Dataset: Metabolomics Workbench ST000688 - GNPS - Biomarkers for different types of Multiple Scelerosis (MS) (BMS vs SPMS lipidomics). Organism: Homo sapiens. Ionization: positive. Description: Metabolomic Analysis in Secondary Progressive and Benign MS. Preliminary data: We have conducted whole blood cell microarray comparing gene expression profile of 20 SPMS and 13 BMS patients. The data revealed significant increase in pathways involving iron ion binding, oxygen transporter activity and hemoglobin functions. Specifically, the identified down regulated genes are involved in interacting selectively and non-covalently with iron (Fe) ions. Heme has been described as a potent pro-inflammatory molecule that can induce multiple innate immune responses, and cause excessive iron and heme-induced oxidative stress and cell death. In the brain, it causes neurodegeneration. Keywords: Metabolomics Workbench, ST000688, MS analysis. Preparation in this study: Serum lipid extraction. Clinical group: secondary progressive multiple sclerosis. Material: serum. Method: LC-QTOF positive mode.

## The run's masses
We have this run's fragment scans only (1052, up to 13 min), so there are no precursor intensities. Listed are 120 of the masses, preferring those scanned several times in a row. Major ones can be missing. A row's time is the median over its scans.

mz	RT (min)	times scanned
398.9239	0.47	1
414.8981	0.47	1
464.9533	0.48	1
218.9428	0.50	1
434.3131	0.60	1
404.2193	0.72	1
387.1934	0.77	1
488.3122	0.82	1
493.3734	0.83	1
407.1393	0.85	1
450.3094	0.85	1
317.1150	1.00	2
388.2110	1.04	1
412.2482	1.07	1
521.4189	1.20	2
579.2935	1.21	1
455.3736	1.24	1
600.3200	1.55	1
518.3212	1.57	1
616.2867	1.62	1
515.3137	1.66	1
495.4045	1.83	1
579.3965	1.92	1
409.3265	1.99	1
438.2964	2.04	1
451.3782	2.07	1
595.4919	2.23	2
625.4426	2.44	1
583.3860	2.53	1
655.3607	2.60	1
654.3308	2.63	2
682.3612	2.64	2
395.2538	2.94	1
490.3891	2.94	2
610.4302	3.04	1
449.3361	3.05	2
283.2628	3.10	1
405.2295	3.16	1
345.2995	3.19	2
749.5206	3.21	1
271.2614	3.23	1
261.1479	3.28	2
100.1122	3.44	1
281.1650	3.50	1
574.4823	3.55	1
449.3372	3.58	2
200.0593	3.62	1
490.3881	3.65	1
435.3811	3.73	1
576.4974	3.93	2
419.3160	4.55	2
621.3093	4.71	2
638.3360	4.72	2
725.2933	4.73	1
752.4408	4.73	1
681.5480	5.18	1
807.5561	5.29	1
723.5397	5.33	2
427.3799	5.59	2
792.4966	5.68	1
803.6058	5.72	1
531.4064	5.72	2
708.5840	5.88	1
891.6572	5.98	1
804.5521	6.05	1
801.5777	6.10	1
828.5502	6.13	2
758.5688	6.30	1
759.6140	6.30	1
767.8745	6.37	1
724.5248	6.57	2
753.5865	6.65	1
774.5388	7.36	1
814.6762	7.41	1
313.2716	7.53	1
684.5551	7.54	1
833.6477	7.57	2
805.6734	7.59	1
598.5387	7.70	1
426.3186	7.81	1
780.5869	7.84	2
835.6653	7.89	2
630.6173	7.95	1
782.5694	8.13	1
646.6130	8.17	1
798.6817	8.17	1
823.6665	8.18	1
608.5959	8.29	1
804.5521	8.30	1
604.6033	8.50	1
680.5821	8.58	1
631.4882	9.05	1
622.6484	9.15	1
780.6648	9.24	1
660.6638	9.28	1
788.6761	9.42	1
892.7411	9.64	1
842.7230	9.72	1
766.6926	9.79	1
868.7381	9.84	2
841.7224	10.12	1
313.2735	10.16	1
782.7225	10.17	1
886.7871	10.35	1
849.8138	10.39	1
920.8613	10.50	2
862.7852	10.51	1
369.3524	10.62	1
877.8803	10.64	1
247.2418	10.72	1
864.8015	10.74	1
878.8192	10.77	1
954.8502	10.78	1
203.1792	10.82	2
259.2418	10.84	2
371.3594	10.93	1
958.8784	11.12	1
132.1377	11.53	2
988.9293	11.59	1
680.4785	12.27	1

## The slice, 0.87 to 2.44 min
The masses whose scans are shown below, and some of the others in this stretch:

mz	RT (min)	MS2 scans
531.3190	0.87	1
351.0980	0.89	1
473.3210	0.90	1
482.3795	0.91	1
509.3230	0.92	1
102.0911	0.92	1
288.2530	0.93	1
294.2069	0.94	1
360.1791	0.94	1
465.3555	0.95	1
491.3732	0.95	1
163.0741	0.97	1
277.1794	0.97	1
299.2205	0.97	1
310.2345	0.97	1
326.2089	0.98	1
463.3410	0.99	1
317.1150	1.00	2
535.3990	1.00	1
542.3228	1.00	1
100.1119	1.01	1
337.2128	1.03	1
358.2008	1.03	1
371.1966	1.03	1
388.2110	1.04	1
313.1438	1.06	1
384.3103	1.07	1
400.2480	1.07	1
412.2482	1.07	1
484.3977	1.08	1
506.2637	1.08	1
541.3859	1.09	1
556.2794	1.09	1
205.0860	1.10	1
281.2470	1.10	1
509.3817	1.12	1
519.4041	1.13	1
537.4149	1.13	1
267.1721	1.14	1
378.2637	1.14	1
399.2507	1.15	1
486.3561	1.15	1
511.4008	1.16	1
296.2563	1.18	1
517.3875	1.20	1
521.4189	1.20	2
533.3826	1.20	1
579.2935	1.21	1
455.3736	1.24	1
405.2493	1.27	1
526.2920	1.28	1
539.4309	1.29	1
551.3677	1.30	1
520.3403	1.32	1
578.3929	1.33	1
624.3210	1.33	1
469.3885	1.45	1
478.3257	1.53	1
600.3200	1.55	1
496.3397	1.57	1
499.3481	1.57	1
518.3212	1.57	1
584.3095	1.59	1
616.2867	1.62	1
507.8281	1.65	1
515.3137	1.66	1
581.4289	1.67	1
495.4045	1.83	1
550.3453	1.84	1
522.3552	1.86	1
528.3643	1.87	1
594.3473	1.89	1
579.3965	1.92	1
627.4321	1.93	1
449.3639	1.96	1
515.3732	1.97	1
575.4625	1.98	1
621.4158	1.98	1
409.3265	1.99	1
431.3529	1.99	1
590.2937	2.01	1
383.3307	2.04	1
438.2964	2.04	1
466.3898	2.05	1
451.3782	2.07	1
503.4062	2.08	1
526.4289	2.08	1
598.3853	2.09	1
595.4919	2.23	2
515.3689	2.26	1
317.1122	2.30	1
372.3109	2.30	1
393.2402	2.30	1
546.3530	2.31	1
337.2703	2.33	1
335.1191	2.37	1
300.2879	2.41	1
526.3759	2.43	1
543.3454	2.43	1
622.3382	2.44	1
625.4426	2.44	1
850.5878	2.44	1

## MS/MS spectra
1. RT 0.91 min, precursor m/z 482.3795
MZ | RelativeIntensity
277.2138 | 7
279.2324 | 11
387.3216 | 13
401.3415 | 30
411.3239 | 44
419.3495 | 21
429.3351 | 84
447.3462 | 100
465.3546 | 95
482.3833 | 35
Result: Likely formula C28H48O5 ([M+NH4]+, ion C28H52NO5+).
Peaks: m/z 482.3833 precursor | m/z 465.3546 C28H49O5+ (NH3 lost) | m/z 447.3462 C28H47O4+ (H2O + NH3 lost) | m/z 429.3351 C28H45O3+ (2 H2O + NH3 lost) | m/z 419.3495 C27H47O3+ (CH5NO2 lost) | m/z 411.3239 C28H43O2+ | m/z 401.3415 C27H45O2+ | m/z 279.2324 C18H31O2+ | m/z 277.2138 C18H29O2+

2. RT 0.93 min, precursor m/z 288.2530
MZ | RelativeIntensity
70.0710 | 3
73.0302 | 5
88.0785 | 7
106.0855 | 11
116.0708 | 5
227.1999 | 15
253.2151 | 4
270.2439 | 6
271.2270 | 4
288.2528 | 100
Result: Likely Lauryl diethanolamide, CCCCCCCCCCCC(=O)N(CCO)CCO or a close isomer (C16H33NO3, [M+H]+). Class: Fatty Acyls.
Peaks: m/z 288.2528 precursor | m/z 271.2270 C16H31O3+ (NH3 lost) | m/z 270.2439 C16H32NO2+ (H2O lost) | m/z 253.2151 C16H29O2+ (H2O + NH3 lost) | m/z 227.1999 C14H27O2+ (C2H7NO lost) | m/z 116.0708 C5H10NO2+ | m/z 106.0855 C4H12NO2+

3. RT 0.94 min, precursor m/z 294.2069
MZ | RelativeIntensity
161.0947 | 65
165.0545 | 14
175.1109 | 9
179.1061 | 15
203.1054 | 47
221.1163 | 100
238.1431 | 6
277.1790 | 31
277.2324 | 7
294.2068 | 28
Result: Composition C17H28NO3+; not identified further.
Peaks: m/z 294.2068 precursor | m/z 277.1790 C17H25O3+ (NH3 lost) | m/z 238.1431 C13H20NO3+ (C4H8 lost) | m/z 221.1163 C13H17O3+ (C4H11N lost) | m/z 179.1061 C11H15O2+ | m/z 175.1109 C12H15O+ | m/z 165.0545 C9H9O3+ | m/z 161.0947 C11H13O+

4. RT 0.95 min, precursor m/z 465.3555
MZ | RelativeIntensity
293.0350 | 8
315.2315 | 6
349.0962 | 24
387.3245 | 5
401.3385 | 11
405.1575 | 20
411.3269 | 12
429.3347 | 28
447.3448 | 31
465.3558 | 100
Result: Comes out with scan 1, and the two masses fit one molecule, C28H48O5, as [M+NH4]+ there and [M+H]+ here. So this ion is probably C28H49O5+.
Peaks: m/z 465.3558 precursor | m/z 447.3448 C28H47O4+ (H2O lost) | m/z 429.3347 C28H45O3+ (2 H2O lost) | m/z 411.3269 C28H43O2+ (3 H2O lost) | m/z 401.3385 C27H45O2+ (CH2O2 + H2O lost) | m/z 387.3245 C26H43O2+ (C2H6O3 lost)

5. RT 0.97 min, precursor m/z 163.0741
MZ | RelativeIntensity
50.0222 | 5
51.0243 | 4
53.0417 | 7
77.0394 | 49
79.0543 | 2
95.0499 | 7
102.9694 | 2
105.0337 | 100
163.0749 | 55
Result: Composition C10H11O2+; not identified further.
Candidates, with the chance of each: Allyl benzoate, C=CCOC(=O)c1ccccc1 as [M+H]+ 32% | Benzoylacetone, CC(=O)CC(=O)c1ccccc1 as [M+H]+ 7% | cyclopropyl benzoate, O=C(OC1CC1)c1ccccc1 as [M+H]+ 4% | 3-hydroxypropyl benzoate, O=C(OCCCO)c1ccccc1 as [M+H-H2O]+ 3% | 2-hydroxypropyl benzoate, CC(O)COC(=O)c1ccccc1 as [M+H-H2O]+ 3% | not listed 51%
Peaks: m/z 163.0749 precursor | m/z 105.0337 C7H5O+ (C3H6O lost) | m/z 95.0499 C6H7O+ (C4H4O lost) | m/z 77.0394 C6H5+ (C4H6O2 lost)

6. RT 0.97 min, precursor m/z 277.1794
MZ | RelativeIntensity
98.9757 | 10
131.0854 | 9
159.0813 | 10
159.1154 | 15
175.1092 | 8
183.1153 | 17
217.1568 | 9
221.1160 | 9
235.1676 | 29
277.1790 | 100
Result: Composition C17H25O3+; not identified further.
Peaks: m/z 277.1790 precursor | m/z 235.1676 C15H23O2+ (C2H2O lost) | m/z 221.1160 C13H17O3+ (C4H8 lost) | m/z 217.1568 C15H21O+ (C2H4O2 lost) | m/z 183.1153 C14H15+ | m/z 159.1154 C12H15+ | m/z 159.0813 C11H11O+ | m/z 131.0854 C10H11+

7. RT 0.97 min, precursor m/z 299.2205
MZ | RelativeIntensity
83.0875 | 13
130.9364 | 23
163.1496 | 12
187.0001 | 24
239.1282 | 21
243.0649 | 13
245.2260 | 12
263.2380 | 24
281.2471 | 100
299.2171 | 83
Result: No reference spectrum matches. No confident formula.

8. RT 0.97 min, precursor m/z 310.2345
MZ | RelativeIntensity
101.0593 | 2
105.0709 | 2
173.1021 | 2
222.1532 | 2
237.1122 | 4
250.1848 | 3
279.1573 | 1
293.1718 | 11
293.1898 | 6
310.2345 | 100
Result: Elutes with scan 2, and the two masses fit one molecule, C16H33NO3, as [M+H]+ there and [M+Na]+ here. So this ion is probably C16H33NNaO3+.

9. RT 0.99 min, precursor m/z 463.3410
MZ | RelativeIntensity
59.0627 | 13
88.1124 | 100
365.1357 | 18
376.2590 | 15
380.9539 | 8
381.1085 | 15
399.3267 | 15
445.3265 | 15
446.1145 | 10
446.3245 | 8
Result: Tentative composition C28H47O5+.

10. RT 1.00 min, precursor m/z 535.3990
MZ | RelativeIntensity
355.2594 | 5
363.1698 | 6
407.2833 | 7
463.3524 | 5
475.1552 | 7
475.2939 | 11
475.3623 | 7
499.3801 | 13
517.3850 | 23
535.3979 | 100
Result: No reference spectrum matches. No confident formula. Precursor loses H2O to 517.3850, 2 H2O to 499.3801.

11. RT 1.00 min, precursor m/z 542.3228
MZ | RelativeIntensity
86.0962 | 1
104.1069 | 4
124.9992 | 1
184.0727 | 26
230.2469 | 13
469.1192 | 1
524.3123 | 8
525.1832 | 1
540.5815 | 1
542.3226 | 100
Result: Level 3: LPC 20:5 | C28H48NO7P | [M+H]+. Double-bond position and branching are not determined.
Peaks: m/z 542.3226 precursor | m/z 524.3123 C28H47NO6P+ (H2O lost) | m/z 230.2469 C14H32NO+ | m/z 184.0727 C5H15NO4P+ | m/z 124.9992 C2H6O4P+ | m/z 104.1069 C5H14NO+

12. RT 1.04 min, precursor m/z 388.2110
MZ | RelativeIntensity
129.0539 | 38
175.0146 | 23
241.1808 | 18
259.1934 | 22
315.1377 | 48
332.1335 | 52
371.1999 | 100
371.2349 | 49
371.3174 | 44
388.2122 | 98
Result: Tentative composition C22H30NO5+. The call may need more than this one scan. Much of the strong signal is not assigned to this ion.

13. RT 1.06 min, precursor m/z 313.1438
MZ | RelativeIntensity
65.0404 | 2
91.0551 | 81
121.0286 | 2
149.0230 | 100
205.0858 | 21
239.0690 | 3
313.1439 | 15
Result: Composition C19H21O4+; not identified further. Class: Benzene and substituted derivatives.
Peaks: m/z 313.1439 precursor | m/z 205.0858 C12H13O3+ | m/z 149.0230 C8H5O3+ | m/z 91.0551 C7H7+

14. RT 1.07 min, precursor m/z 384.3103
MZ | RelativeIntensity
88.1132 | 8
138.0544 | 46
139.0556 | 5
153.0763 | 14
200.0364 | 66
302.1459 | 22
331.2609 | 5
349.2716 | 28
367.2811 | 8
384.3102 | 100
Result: Tentative composition C22H42NO4+.

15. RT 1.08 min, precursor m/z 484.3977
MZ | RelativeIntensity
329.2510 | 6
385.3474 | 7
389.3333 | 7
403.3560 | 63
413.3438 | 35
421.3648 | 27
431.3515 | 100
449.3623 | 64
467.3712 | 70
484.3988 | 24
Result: Tentative composition C28H54NO5+.
Peaks: m/z 484.3988 precursor | m/z 467.3712 C28H51O5+ (NH3 lost) | m/z 449.3623 C28H49O4+ (H2O + NH3 lost) | m/z 431.3515 C28H47O3+ (2 H2O + NH3 lost) | m/z 421.3648 C27H49O3+ (CH5NO2 lost) | m/z 413.3438 C28H45O2+ | m/z 403.3560 C27H47O2+ | m/z 385.3474 C27H45O+

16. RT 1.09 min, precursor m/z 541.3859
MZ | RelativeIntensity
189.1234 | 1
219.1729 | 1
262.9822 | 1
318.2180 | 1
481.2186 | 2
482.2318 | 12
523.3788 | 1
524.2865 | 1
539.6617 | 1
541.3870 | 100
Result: Tentative composition C32H54NaO5+. This ion alone may not settle the call.

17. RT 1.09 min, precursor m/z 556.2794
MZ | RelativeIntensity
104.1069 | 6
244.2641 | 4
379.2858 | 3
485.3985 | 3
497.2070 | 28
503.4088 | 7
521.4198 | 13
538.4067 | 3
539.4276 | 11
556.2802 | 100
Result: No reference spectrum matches. No confident formula. Precursor loses C3H9N to 497.2070. Small ions: 104.1069 C5H14NO+.

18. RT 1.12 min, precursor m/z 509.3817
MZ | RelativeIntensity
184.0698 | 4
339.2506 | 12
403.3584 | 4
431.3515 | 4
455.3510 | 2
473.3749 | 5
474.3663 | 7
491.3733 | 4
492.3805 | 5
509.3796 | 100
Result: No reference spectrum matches. No confident formula. Precursor loses H2O to 491.3733, 3 H2O to 455.3510.

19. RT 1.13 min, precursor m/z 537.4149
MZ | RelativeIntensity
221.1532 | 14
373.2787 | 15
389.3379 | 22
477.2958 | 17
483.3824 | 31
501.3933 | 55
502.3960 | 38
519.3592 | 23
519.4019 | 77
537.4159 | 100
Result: Tentative composition C32H57O6+.
Peaks: m/z 537.4159 precursor | m/z 519.4019 C32H55O5+ (H2O lost) | m/z 501.3933 C32H53O4+ (2 H2O lost) | m/z 483.3824 C32H51O3+ (3 H2O lost) | m/z 389.3379 C26H45O2+ | m/z 221.1532 C14H21O2+

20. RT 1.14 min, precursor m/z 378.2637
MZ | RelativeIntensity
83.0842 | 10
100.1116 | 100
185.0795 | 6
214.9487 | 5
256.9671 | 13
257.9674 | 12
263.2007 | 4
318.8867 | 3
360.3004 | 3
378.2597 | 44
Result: Likely formula C22H35NO4 ([M+H]+, ion C22H36NO4+). Class: Benzene and substituted derivatives.
Peaks: m/z 378.2597 precursor | m/z 185.0795 C9H13O4+ | m/z 100.1116 C6H14N+ | m/z 83.0842 C6H11+

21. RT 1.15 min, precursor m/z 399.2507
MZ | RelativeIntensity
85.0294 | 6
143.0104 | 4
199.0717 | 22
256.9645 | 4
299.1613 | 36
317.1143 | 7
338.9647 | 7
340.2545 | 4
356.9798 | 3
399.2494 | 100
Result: [M+H]+ of C18H39O7P. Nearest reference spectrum Tri(butoxyethyl)phosphate, CCCCOCCOP(=O)(OCCOCCCC)OCCOCCCC; the fit is partial, so an isomer is as likely. Alternative with the same formula: CCCCOC(C)OP(=O)(OC(C)OCCCC)OC(C)OCCCC.
Peaks: m/z 399.2494 precursor | m/z 299.1613 C12H28O6P+ | m/z 199.0717 C6H16O5P+ | m/z 143.0104 C2H8O5P+

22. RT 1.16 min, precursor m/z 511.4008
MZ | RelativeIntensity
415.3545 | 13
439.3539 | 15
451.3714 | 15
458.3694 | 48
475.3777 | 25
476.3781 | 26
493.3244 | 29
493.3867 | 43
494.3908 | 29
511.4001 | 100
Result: Tentative composition C30H55O6+. This ion alone may not settle the call.

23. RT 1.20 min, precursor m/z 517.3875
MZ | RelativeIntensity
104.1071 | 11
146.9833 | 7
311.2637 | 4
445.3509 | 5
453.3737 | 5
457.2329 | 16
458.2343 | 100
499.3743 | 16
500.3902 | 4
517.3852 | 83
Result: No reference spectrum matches. No confident formula. Precursor loses H2O to 499.3743. Small ions: 104.1071 C5H14NO+.

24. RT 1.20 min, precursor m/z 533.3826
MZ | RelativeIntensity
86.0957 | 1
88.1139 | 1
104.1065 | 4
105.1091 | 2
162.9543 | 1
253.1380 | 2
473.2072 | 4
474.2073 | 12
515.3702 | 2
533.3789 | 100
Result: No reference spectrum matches. No confident formula. Precursor loses H2O to 515.3702. Small ions: 104.1065 C5H14NO+, 86.0957 C5H12N+.

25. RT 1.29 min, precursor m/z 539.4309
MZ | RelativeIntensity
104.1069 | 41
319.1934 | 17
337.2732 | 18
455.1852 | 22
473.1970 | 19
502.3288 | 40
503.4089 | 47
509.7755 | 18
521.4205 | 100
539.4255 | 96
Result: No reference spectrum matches. No confident formula. Precursor loses H2O to 521.4205, 2 H2O to 503.4089. Small ions: 104.1069 C5H14NO+.

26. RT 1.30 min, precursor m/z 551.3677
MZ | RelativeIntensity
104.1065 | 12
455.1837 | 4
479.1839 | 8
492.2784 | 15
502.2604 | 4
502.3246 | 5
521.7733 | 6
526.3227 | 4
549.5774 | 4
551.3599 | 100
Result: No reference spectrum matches. No confident formula. Small ions: 104.1065 C5H14NO+.

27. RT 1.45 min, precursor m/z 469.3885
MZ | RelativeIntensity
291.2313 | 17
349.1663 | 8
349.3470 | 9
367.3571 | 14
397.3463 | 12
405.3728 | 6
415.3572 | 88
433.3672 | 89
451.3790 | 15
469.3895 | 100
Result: Likely formula C28H52O5 ([M+H]+, ion C28H53O5+).
Peaks: m/z 469.3895 precursor | m/z 451.3790 C28H51O4+ (H2O lost) | m/z 433.3672 C28H49O3+ (2 H2O lost) | m/z 415.3572 C28H47O2+ (3 H2O lost) | m/z 405.3728 C27H49O2+ (CH2O2 + H2O lost) | m/z 397.3463 C28H45O+ | m/z 367.3571 C24H47O2+ | m/z 349.3470 C24H45O+

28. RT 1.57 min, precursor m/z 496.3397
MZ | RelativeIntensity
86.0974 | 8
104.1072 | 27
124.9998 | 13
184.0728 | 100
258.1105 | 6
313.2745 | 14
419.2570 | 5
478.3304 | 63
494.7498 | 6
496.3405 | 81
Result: Level 3: LPC 16:0 | C24H50NO7P | [M+H]+. The spectrum gives chain length, not branching or attachment site.
Peaks: m/z 496.3405 precursor | m/z 478.3304 C24H49NO6P+ (H2O lost) | m/z 419.2570 C21H40O6P+ | m/z 313.2745 C19H37O3+ | m/z 184.0728 C5H15NO4P+ | m/z 124.9998 C2H6O4P+ | m/z 104.1072 C5H14NO+ | m/z 86.0974 C5H12N+

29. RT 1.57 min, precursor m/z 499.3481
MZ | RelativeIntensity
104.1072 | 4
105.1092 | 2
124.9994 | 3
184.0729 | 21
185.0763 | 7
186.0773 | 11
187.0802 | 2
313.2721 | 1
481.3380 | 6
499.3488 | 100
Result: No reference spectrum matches. No confident formula. Precursor loses H2O to 481.3380. Small ions: 104.1072 C5H14NO+.

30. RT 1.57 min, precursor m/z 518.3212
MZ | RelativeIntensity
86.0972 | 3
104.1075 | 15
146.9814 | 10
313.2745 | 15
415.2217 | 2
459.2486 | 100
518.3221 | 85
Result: Elutes with scan 28, and together they fit one molecule, C24H50NO7P, as [M+H]+ there and [M+Na]+ here. C24H50NO7P, seen as [M+Na]+: LPC 16:0. Belongs to lysophosphatidylcholine.
Peaks: m/z 518.3221 precursor | m/z 459.2486 C21H41NaO7P+ (C3H9N lost) | m/z 415.2217 C19H37NaO6P+ | m/z 313.2745 C19H37O3+ | m/z 146.9814 C2H5NaO4P+ | m/z 104.1075 C5H14NO+ | m/z 86.0972 C5H12N+

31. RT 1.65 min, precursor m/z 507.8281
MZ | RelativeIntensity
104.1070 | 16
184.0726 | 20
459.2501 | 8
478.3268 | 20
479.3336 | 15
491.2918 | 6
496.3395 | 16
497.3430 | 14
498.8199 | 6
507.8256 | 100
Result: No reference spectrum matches. No confident formula. Small ions: 104.1070 C5H14NO+.

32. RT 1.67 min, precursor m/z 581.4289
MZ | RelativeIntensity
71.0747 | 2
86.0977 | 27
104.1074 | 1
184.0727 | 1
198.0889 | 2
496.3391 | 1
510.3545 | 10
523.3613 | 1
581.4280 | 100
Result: Likely formula C29H62N2O7P ([M]+, ion C29H62N2O7P+).

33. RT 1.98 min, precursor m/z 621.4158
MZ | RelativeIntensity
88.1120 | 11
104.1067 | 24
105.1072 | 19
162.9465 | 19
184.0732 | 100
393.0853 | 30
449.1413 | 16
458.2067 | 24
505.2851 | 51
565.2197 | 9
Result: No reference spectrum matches. No confident formula. Small ions: 104.1067 C5H14NO+, 88.1120 C5H14N+.

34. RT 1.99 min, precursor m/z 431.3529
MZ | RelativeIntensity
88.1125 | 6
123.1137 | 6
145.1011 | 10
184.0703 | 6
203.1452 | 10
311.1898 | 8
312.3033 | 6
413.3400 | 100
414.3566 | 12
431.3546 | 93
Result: Tentative composition C28H47O3+. Possibly formed in the source.
Peaks: m/z 431.3546 precursor | m/z 413.3400 C28H45O2+ (H2O lost) | m/z 145.1011 C11H13+

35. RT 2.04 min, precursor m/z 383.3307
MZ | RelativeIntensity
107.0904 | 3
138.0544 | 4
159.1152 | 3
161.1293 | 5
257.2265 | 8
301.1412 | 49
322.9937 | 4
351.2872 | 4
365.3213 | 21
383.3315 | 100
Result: Composition C27H43O+; not identified further.

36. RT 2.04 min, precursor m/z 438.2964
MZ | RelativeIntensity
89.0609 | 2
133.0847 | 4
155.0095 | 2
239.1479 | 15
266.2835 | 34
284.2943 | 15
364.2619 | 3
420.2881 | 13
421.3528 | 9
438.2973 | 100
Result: Tentative: LPE O-16:1 (C21H44NO6P, [M+H]+). Belongs to ether lysophosphatidylethanolamine.
Peaks: m/z 438.2973 precursor | m/z 420.2881 C21H43NO5P+ (H2O lost) | m/z 364.2619 C18H39NO4P+ (C3H6O2 lost) | m/z 284.2943 C18H38NO+ | m/z 266.2835 C18H36N+ | m/z 155.0095 C3H8O5P+

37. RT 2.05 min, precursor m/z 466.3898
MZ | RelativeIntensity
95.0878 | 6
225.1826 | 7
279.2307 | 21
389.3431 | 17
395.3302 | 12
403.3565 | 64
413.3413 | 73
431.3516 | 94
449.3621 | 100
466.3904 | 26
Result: Composition C28H52NO4+; not identified further.
Peaks: m/z 466.3904 precursor | m/z 449.3621 C28H49O4+ (NH3 lost) | m/z 431.3516 C28H47O3+ (H2O + NH3 lost) | m/z 413.3413 C28H45O2+ (2 H2O + NH3 lost) | m/z 403.3565 C27H47O2+ (CH5NO2 lost) | m/z 395.3302 C28H43O+ | m/z 389.3431 C26H45O2+ (C2H7NO2 lost) | m/z 279.2307 C18H31O2+

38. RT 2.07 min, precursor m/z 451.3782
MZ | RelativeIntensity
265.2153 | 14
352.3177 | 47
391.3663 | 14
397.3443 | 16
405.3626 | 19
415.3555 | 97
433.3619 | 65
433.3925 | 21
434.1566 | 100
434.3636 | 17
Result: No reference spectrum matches. No confident formula. Precursor loses 2 H2O to 415.3555, 3 H2O to 397.3443.

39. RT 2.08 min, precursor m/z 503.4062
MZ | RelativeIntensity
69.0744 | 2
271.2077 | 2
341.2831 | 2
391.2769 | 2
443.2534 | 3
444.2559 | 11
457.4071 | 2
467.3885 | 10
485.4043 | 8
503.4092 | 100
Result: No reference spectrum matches. No confident formula.

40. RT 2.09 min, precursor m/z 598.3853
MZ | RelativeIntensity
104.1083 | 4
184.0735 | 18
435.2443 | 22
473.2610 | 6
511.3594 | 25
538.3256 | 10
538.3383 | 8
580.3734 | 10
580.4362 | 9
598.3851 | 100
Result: [M+H]+ of LPC 24:5, C32H56NO7P (rule-based lipid annotation). Double-bond position and branching are not determined.
Peaks: m/z 598.3851 precursor | m/z 580.3734 C32H55NO6P+ (H2O lost) | m/z 538.3256 C29H49NO6P+ (C3H8O lost) | m/z 184.0735 C5H15NO4P+

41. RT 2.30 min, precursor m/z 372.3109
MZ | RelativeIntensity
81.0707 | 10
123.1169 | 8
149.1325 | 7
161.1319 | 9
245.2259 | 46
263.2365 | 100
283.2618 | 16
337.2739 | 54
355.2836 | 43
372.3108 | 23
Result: Composition C21H42NO4+; not identified further. Class: Fatty Acyls.
Peaks: m/z 372.3108 precursor | m/z 355.2836 C21H39O4+ (NH3 lost) | m/z 337.2739 C21H37O3+ (H2O + NH3 lost) | m/z 283.2618 C18H35O2+ (C3H7NO2 lost) | m/z 263.2365 C18H31O+ | m/z 245.2259 C18H29+ | m/z 161.1319 C12H17+ | m/z 149.1325 C11H17+ | m/z 123.1169 C9H15+ | m/z 81.0707 C6H9+

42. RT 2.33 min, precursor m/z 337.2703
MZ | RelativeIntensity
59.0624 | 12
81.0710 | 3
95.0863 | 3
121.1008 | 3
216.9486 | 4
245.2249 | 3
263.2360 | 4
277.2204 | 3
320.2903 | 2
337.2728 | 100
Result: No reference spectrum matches. No confident formula. Small ions: 121.1008 C9H13+, 95.0863 C7H11+, 81.0710 C6H9+.

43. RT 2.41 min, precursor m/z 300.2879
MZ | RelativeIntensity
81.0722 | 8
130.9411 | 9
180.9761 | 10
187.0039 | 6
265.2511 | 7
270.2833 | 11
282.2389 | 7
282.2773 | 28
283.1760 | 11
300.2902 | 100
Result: Tentative composition C18H38NO2+.

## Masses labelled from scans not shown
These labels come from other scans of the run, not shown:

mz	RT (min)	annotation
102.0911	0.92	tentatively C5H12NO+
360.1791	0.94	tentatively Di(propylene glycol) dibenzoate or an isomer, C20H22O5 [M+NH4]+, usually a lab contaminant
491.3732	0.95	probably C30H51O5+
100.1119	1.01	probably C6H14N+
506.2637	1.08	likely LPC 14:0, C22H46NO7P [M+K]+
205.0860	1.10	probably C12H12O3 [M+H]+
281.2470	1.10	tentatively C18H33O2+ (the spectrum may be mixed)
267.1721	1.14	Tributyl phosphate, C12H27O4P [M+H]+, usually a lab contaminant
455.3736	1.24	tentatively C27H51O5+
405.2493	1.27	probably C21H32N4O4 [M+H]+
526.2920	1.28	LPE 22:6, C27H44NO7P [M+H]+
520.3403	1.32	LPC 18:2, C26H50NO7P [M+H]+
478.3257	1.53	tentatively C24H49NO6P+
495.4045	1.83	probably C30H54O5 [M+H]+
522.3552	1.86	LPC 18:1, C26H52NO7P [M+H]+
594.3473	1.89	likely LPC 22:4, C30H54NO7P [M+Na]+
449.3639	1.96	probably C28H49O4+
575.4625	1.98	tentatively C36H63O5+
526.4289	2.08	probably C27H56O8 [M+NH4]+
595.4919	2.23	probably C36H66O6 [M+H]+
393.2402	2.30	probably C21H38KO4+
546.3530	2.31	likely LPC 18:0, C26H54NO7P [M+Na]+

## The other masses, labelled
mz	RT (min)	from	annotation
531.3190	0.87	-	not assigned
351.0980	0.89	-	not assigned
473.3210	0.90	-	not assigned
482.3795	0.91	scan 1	probably C28H48O5 [M+NH4]+
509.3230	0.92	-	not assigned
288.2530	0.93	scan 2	likely Lauryl diethanolamide or an isomer, C16H33NO3 [M+H]+, usually a lab contaminant
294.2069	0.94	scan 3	C17H28NO3+
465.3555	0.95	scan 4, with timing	probably [M+H]+ of the molecule that gives 482.3795 (C28H48O5)
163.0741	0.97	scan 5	C10H11O2+
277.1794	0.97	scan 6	C17H25O3+
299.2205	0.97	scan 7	not assigned
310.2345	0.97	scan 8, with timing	probably [M+Na]+ of the molecule that gives 288.2530 (likely Lauryl diethanolamide or an isomer), usually a lab contaminant
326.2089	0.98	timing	probably [M+K]+ of the molecule that gives 288.2530 (likely Lauryl diethanolamide or an isomer), usually a lab contaminant
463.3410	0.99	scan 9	tentatively C28H47O5+
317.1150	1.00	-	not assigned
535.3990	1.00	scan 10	not assigned
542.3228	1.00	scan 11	LPC 20:5, C28H48NO7P [M+H]+
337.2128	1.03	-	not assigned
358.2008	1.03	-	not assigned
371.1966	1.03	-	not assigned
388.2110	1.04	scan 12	tentatively C22H30NO5+ (the spectrum may be mixed)
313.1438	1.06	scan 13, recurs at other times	C19H21O4+ (perhaps background, or a peak's tail)
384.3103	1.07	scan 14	tentatively C22H42NO4+
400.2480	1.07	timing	probably [M+Na]+ of the molecule that gives 378.2637 (C22H35NO4)
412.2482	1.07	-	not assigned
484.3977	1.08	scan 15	tentatively C28H54NO5+
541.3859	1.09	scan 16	tentatively C32H54NaO5+
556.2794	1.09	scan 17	not assigned
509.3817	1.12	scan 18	not assigned
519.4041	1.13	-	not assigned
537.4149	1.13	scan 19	tentatively C32H57O6+
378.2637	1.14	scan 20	probably C22H35NO4 [M+H]+
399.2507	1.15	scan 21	tentatively Tri(butoxyethyl)phosphate or an isomer, C18H39O7P [M+H]+, usually a lab contaminant
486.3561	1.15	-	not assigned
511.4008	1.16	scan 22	tentatively C30H55O6+
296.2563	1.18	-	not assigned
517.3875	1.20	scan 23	not assigned
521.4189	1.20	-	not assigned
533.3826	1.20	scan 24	not assigned
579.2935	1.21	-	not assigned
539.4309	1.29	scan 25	not assigned
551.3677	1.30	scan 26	not assigned
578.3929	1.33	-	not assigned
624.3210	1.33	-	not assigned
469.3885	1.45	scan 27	probably C28H52O5 [M+H]+
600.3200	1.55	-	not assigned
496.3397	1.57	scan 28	LPC 16:0, C24H50NO7P [M+H]+
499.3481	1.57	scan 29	not assigned
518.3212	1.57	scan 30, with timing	probably [M+Na]+ of the molecule that gives 496.3397 (LPC 16:0)
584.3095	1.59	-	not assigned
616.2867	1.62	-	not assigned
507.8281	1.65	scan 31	not assigned
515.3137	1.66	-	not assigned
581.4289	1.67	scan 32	probably C29H62N2O7P [M]+
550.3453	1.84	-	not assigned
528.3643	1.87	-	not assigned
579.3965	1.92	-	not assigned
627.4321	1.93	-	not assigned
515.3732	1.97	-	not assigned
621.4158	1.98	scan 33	not assigned
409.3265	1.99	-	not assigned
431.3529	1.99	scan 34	tentatively C28H47O3+
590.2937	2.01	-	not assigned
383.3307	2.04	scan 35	probably C27H43O+
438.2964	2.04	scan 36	tentatively LPE O-16:1 or an isomer, C21H44NO6P [M+H]+
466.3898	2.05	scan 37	C28H52NO4+
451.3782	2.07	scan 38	not assigned
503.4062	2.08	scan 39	not assigned
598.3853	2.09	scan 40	LPC 24:5, C32H56NO7P [M+H]+
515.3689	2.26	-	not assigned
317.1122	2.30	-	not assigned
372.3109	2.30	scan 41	C21H42NO4+
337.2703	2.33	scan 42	not assigned
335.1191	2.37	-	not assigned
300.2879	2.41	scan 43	tentatively C18H38NO2+
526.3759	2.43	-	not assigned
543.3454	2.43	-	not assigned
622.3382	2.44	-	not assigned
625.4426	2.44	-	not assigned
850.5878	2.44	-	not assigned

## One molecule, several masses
- At 0.91 min, 2 masses probably come from one molecule, C28H48O5: 482.3795 [M+NH4]+ and 465.3555 [M+H]+.
- At 0.93 min, 3 masses probably come from one molecule, likely Lauryl diethanolamide or an isomer (C16H33NO3), usually a lab contaminant: 288.2530 [M+H]+, 310.2345 [M+Na]+ and 326.2089 [M+K]+.
- At 1.14 min, 2 masses probably come from one molecule, C22H35NO4: 378.2637 [M+H]+ and 400.2480 [M+Na]+.
- At 1.57 min, 2 masses probably come from one molecule, LPC 16:0 (C24H50NO7P): 496.3397 [M+H]+ and 518.3212 [M+Na]+.